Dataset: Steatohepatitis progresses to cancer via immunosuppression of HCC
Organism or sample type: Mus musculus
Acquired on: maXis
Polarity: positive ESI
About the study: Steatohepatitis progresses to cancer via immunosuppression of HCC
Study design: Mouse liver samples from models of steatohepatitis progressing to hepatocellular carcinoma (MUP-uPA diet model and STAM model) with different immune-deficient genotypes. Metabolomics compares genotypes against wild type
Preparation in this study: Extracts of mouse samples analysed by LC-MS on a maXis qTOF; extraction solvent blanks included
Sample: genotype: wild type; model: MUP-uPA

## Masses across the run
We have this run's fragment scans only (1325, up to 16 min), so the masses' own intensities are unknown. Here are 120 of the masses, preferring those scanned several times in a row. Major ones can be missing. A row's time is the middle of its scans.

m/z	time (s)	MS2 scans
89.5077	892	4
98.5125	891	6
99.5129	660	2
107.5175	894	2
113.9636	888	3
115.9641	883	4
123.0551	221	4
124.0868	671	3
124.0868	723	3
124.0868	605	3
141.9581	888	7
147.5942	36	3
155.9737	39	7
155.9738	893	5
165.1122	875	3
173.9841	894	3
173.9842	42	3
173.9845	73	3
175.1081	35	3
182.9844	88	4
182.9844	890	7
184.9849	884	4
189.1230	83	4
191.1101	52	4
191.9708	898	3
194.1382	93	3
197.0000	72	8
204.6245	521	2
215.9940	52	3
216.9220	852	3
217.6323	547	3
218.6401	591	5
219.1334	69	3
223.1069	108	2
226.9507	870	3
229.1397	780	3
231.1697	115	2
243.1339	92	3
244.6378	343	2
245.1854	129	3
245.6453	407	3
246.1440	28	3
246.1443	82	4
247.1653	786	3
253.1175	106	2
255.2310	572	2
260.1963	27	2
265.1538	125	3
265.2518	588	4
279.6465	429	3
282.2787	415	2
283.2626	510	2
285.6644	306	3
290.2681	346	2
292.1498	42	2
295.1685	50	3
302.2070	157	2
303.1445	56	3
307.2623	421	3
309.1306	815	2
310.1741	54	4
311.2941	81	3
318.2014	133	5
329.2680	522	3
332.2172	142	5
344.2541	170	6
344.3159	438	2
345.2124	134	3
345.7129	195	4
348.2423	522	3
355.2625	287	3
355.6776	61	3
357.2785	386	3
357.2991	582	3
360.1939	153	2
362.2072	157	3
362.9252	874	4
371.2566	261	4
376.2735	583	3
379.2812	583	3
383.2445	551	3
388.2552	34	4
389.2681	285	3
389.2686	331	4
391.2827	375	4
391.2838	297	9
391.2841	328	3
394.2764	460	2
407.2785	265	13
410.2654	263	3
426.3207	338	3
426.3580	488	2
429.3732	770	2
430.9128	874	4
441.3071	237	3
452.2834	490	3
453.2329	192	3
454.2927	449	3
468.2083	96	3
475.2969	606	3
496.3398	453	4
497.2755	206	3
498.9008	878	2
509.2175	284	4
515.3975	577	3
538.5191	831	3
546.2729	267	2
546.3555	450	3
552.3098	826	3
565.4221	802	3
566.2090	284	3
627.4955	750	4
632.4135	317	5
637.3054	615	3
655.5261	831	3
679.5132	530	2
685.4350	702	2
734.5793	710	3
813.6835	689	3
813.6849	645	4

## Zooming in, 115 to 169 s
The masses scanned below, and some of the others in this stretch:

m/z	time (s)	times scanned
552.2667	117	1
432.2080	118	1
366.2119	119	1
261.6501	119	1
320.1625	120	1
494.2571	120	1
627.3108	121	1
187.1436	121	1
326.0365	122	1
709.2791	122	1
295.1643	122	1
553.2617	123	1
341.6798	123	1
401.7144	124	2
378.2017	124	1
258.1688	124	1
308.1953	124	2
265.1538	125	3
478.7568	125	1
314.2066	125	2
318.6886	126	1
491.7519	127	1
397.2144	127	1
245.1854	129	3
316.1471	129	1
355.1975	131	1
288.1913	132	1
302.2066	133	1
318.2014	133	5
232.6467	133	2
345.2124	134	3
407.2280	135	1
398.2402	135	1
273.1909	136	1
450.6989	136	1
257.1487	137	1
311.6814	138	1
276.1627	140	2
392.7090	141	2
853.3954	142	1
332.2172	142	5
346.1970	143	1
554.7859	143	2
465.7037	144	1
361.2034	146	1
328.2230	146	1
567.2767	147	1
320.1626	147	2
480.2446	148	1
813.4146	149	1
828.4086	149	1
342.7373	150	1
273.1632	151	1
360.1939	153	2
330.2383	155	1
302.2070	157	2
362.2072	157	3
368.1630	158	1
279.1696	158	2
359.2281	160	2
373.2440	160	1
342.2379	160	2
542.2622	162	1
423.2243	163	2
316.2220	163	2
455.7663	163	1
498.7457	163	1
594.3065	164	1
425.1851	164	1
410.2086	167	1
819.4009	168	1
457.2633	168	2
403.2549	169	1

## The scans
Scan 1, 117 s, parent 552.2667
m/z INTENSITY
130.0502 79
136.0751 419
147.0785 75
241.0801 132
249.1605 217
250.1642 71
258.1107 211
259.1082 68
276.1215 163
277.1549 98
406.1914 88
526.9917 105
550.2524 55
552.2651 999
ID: Likely formula C25H37N5O9 ([M+H]+, ion C25H38N5O9+). Class: Polypeptides.
Structure candidates for C25H37N5O9 [M+H]+, most likely first: 7% CC(C)CC(NC(=O)C(N)Cc1ccc(O)cc1)C(=O)NC(CCC(=O)O)C(=O)NC(CCC(N)=O)C(=O)O (in silico) | 3% CCC(C)C(NC(=O)C(N)Cc1ccc(O)cc1)C(=O)NC(CCC(=O)O)C(=O)NC(CCC(N)=O)C(=O)O (in silico) | 90% something else

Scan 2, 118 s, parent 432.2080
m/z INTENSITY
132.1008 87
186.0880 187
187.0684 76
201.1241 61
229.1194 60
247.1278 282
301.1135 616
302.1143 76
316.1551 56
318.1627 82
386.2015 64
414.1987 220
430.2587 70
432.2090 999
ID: Formula candidates: C23H28F2N3O3+, score 0.21. Neutral losses: H2O to 414.1987, CH2O2 to 386.2015.

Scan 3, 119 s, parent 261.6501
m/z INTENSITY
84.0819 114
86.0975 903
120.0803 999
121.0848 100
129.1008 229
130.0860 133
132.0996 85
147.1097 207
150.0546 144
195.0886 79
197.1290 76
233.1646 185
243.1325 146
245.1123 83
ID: No confident match or formula.

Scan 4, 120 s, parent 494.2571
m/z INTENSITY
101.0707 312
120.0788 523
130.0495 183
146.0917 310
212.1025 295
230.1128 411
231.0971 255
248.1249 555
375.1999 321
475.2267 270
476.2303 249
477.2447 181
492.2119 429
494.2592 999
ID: Fragments with one fitting formula: 146.0917 C5H12N3O2+, 130.0495 C5H8NO3+, 101.0707 C4H9N2O+.

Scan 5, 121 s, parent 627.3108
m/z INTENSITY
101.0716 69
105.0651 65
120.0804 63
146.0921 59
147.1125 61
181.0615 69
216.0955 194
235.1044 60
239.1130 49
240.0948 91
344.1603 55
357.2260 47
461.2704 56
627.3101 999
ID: Fragments with one fitting formula: 147.1125 C6H15N2O2+, 146.0921 C5H12N3O2+, 120.0804 C8H10N+, 105.0651 C3H9N2O2+, 101.0716 C4H9N2O+. Commonly read as 120.0804 (phenylalanine immonium), though other structures fit.

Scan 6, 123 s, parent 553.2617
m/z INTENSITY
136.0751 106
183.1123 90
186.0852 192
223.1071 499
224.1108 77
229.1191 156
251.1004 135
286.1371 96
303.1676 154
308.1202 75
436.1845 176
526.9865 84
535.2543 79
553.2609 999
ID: Unassigned.

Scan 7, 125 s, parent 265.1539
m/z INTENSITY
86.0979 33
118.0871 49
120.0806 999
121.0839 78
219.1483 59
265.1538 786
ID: [M+H]+ of C14H20N2O3: Phenylalanylvaline, CC(C)C(NC(=O)C(N)Cc1ccccc1)C(=O)O, or an isomer much like it. Class: Carboxylic acids and derivatives.

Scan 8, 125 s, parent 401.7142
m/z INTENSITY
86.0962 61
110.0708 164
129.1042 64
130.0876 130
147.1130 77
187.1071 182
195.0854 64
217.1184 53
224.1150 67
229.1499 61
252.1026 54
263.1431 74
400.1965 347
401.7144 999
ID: Fragments with one fitting formula: 110.0708 C5H8N3+, 86.0962 C5H12N+. Commonly read as 110.0708 (histidine immonium), 86.0962 (leucine or isoleucine immonium), though other structures fit.

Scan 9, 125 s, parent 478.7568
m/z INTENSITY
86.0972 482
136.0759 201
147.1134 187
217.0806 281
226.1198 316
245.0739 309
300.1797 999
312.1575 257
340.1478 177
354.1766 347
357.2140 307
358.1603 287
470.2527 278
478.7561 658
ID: Fragments with one fitting formula: 136.0759 C8H10NO+. Commonly read as 136.0759 (tyrosine immonium), though other structures fit.

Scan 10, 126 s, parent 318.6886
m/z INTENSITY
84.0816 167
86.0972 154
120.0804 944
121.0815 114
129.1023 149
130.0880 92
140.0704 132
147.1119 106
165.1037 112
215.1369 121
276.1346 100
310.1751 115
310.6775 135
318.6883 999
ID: Fragments with one fitting formula: 86.0972 C5H12N+. Commonly read as 86.0972 (leucine or isoleucine immonium), though other structures fit.

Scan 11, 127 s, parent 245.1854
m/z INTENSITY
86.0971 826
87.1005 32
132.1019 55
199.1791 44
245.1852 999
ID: Fragment formulas: 199.1791 C11H23N2O+, 132.1019 C6H14NO2+, 86.0971 C5H12N+. Ion formula C12H25N2O3+; adduct and structure open. Class: Carboxylic acids and derivatives.

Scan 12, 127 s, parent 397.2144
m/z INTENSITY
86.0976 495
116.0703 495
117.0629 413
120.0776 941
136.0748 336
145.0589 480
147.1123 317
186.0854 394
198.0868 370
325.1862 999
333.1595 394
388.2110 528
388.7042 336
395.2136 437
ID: Fragments with one fitting formula: 147.1123 C6H15N2O2+, 116.0703 C5H10NO2+.

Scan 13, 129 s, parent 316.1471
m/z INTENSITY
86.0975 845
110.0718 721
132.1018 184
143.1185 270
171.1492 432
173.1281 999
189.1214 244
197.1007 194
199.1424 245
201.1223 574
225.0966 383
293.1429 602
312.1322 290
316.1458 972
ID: Fragments with one fitting formula: 143.1185 C7H15N2O+, 132.1018 C6H14NO2+.

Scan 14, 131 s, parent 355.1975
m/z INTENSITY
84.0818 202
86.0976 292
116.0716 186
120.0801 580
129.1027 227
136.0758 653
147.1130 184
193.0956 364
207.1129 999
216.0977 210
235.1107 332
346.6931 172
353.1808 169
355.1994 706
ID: Fragments with one fitting formula: 136.0758 C8H10NO+, 129.1027 C6H13N2O+, 120.0801 C8H10N+. Commonly read as 136.0758 (tyrosine immonium), 120.0801 (phenylalanine immonium), though other structures fit.

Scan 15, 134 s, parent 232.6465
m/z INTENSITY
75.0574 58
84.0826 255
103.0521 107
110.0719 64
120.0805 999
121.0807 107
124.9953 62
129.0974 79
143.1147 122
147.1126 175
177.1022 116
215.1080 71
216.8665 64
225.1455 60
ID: No annotation.

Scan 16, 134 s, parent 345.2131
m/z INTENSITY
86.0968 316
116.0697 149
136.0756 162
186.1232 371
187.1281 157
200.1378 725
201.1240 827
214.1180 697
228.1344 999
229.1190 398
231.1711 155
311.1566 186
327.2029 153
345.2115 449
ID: Likely formula C15H28N4O5 ([M+H]+, ion C15H29N4O5+).

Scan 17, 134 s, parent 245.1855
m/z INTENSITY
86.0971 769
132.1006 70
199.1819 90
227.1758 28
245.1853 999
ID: [M+H]+, C12H24N2O3, CC(C)CC(N)C(=O)NC(CC(C)C)C(=O)O, Leucylleucine [level 2] A positional isomer or stereoisomer could give the same spectrum.

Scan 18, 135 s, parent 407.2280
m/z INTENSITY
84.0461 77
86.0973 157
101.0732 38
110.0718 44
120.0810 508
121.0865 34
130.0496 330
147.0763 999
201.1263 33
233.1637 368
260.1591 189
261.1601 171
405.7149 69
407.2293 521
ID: Tentatively Phe-Leu-Gln, CC(C)CC(NC(=O)C(N)Cc1ccccc1)C(=O)NC(CCC(N)=O)C(=O)O or a related isomer (C20H30N4O5, [M+H]+). Class: Polypeptides.
Structure candidates for C20H30N4O5 [M+H]+, most likely first: 41% Phe-Leu-Gln, CC(C)CC(NC(=O)C(N)Cc1ccccc1)C(=O)NC(CCC(N)=O)C(=O)O | 8% Phe-Ile-Gln, CCC(C)C(NC(=O)C(N)Cc1ccccc1)C(=O)NC(CCC(N)=O)C(=O)O | 51% something else

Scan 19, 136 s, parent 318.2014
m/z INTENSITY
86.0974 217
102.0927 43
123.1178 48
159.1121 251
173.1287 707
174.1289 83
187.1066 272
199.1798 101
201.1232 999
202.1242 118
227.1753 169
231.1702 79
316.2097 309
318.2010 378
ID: Peaks explained: 227.1753 C12H23N2O2+, 201.1232 C9H17N2O3+, 199.1798 C11H23N2O+, 187.1066 C8H15N2O3+, 173.1287 C8H17N2O2+, 159.1121 C7H15N2O2+. Likely formula C14H27N3O5 ([M+H]+, ion C14H28N3O5+). Class: Carboxylic acids and derivatives.

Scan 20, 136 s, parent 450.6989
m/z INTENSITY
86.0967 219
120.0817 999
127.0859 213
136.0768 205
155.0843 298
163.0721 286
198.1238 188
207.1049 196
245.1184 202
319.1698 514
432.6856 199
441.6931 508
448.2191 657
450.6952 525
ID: Fragments with one fitting formula: 86.0967 C5H12N+. Commonly read as 86.0967 (leucine or isoleucine immonium), though other structures fit.

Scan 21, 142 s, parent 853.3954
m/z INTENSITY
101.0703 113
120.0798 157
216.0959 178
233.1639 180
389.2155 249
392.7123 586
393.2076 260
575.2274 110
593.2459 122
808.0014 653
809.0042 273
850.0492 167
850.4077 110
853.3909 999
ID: Fragments with one fitting formula: 120.0798 C8H10N+, 101.0703 C4H9N2O+. Commonly read as 120.0798 (phenylalanine immonium), though other structures fit.

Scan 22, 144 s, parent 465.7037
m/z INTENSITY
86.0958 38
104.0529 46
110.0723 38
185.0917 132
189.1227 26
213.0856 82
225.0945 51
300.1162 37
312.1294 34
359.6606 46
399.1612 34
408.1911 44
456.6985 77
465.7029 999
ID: Fragments with one fitting formula: 86.0958 C5H12N+. Commonly read as 86.0958 (leucine or isoleucine immonium), though other structures fit.

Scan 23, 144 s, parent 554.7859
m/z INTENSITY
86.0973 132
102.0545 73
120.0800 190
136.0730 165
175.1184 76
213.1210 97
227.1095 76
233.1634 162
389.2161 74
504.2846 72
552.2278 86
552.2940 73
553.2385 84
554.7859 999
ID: Fragments with one fitting formula: 120.0800 C8H10N+, 102.0545 C4H8NO2+. Commonly read as 120.0800 (phenylalanine immonium), though other structures fit.

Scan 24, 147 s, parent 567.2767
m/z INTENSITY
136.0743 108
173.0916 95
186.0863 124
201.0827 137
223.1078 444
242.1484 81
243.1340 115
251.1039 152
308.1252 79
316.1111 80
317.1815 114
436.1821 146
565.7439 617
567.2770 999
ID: Fragments with one fitting formula: 173.0916 C7H13N2O3+.

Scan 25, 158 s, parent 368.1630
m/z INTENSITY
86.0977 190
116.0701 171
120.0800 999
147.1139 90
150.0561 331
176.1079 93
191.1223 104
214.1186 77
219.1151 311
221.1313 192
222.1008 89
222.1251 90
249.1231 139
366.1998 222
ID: Peaks explained: 221.1313 C9H21N2O2S+, 219.1151 C9H19N2O2S+, 120.0800 C8H10N+. Likely formula C17H25N3O4S ([M+H]+, ion C17H26N3O4S+).
Structure candidates for C17H25N3O4S [M+H]+, most likely first: 33% Phe-Ala-Met, CSCCC(NC(=O)C(C)NC(=O)C(N)Cc1ccccc1)C(=O)O | 17% Ala-Phe-Met, CSCCC(NC(=O)C(Cc1ccccc1)NC(=O)C(C)N)C(=O)O | 5% Phe-Met-Ala, CSCCC(NC(=O)C(N)Cc1ccccc1)C(=O)NC(C)C(=O)O | 45% something else

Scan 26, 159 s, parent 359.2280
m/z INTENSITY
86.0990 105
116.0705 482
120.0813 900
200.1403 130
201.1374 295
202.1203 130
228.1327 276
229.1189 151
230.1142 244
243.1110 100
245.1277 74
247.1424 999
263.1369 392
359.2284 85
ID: Fragments: 247.1424 C14H19N2O2+, 120.0813 C8H10N+. Best ion formula, uncertain: C16H31N4O5+.

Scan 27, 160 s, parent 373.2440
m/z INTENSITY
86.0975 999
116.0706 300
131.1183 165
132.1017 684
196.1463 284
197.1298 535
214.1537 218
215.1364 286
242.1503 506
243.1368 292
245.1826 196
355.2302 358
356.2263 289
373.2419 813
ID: Ion formula C17H33N4O5+; adduct and structure open. This scan alone may not settle the call.

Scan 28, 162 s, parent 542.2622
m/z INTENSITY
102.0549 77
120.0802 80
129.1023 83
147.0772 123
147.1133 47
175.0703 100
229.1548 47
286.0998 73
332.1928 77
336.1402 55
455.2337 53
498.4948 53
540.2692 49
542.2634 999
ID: Fragments with one fitting formula: 129.1023 C6H13N2O+, 120.0802 C8H10N+, 102.0549 C4H8NO2+. Commonly read as 120.0802 (phenylalanine immonium), though other structures fit.

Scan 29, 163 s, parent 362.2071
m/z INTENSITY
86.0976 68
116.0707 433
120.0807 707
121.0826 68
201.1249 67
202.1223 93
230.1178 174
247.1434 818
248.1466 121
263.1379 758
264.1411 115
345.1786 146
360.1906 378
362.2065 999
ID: Tentatively Val-Phe-Pro, CC(C)C(N)C(=O)NC(Cc1ccccc1)C(=O)N1CCCC1C(=O)O or a related isomer (C19H27N3O4, [M+H]+). Class: Carboxylic acids and derivatives.

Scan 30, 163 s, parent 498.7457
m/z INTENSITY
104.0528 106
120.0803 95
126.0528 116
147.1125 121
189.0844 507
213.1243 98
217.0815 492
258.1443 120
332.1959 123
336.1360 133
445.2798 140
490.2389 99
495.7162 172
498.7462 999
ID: Fragments with one fitting formula: 147.1125 C6H15N2O2+, 120.0803 C8H10N+. Commonly read as 120.0803 (phenylalanine immonium), though other structures fit.

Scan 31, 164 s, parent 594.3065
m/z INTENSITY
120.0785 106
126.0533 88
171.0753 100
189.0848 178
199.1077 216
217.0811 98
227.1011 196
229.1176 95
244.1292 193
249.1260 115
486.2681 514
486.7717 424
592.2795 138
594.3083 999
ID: Fragments with one fitting formula: 171.0753 C7H11N2O3+.

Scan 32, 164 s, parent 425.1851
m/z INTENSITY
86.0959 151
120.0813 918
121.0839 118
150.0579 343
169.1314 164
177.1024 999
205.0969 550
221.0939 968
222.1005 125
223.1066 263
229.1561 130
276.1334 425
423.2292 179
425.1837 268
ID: Likely formula C19H28N4O5S ([M+H]+, ion C19H29N4O5S+).

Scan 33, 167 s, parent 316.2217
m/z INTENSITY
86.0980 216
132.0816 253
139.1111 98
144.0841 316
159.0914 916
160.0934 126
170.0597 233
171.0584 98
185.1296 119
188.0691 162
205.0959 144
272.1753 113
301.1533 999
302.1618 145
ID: Ion formula C15H30N3O4+; adduct and structure open. This scan alone may not settle the call. Much of the strong signal is not assigned to this ion.

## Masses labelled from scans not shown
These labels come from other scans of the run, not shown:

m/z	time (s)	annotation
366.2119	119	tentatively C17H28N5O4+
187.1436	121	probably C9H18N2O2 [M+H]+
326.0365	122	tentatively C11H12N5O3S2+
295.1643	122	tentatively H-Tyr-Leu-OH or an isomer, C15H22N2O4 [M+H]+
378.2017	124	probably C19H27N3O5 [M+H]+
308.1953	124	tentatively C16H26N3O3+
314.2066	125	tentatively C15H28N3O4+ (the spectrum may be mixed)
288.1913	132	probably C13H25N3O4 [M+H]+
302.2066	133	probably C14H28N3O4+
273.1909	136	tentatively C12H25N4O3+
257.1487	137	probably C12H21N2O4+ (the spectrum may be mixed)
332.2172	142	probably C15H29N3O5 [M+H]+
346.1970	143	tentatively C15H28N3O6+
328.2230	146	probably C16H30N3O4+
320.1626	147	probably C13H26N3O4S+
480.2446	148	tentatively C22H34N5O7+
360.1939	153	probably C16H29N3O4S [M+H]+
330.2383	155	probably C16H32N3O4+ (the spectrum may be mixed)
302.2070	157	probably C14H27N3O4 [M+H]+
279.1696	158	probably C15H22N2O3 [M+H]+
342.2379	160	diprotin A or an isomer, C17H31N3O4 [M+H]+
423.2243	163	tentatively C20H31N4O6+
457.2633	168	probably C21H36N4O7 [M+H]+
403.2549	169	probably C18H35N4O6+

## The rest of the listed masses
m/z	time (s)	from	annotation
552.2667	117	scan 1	probably C25H37N5O9 [M+H]+
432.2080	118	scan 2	unknown
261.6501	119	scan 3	unknown
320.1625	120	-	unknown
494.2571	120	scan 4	unknown
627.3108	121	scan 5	unknown
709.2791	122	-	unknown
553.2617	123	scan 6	unknown
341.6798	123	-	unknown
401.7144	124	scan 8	unknown
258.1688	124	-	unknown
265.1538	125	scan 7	Phenylalanylvaline or an isomer, C14H20N2O3 [M+H]+
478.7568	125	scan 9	unknown
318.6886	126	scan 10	unknown
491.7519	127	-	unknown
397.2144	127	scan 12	unknown
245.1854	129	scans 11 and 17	putatively Leucylleucine or an isomer, C12H24N2O3 [M+H]+
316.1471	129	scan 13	unknown
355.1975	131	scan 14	unknown
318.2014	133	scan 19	probably C14H27N3O5 [M+H]+
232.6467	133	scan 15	unknown
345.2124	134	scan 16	probably C15H28N4O5 [M+H]+
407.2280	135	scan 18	tentatively Phe-Leu-Gln or an isomer, C20H30N4O5 [M+H]+
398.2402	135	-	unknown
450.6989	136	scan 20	unknown
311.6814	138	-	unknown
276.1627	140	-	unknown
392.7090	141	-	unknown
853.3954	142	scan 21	unknown
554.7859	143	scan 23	unknown
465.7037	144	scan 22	unknown
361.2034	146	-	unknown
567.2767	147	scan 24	unknown
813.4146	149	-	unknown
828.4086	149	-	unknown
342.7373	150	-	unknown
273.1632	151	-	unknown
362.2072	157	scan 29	tentatively Val-Phe-Pro or an isomer, C19H27N3O4 [M+H]+
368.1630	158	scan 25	probably C17H25N3O4S [M+H]+
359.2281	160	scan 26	tentatively C16H31N4O5+
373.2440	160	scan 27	probably C17H33N4O5+
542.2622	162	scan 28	unknown
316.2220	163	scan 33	probably C15H30N3O4+ (the spectrum may be mixed)
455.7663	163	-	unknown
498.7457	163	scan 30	unknown
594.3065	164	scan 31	unknown
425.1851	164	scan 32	probably C19H28N4O5S [M+H]+
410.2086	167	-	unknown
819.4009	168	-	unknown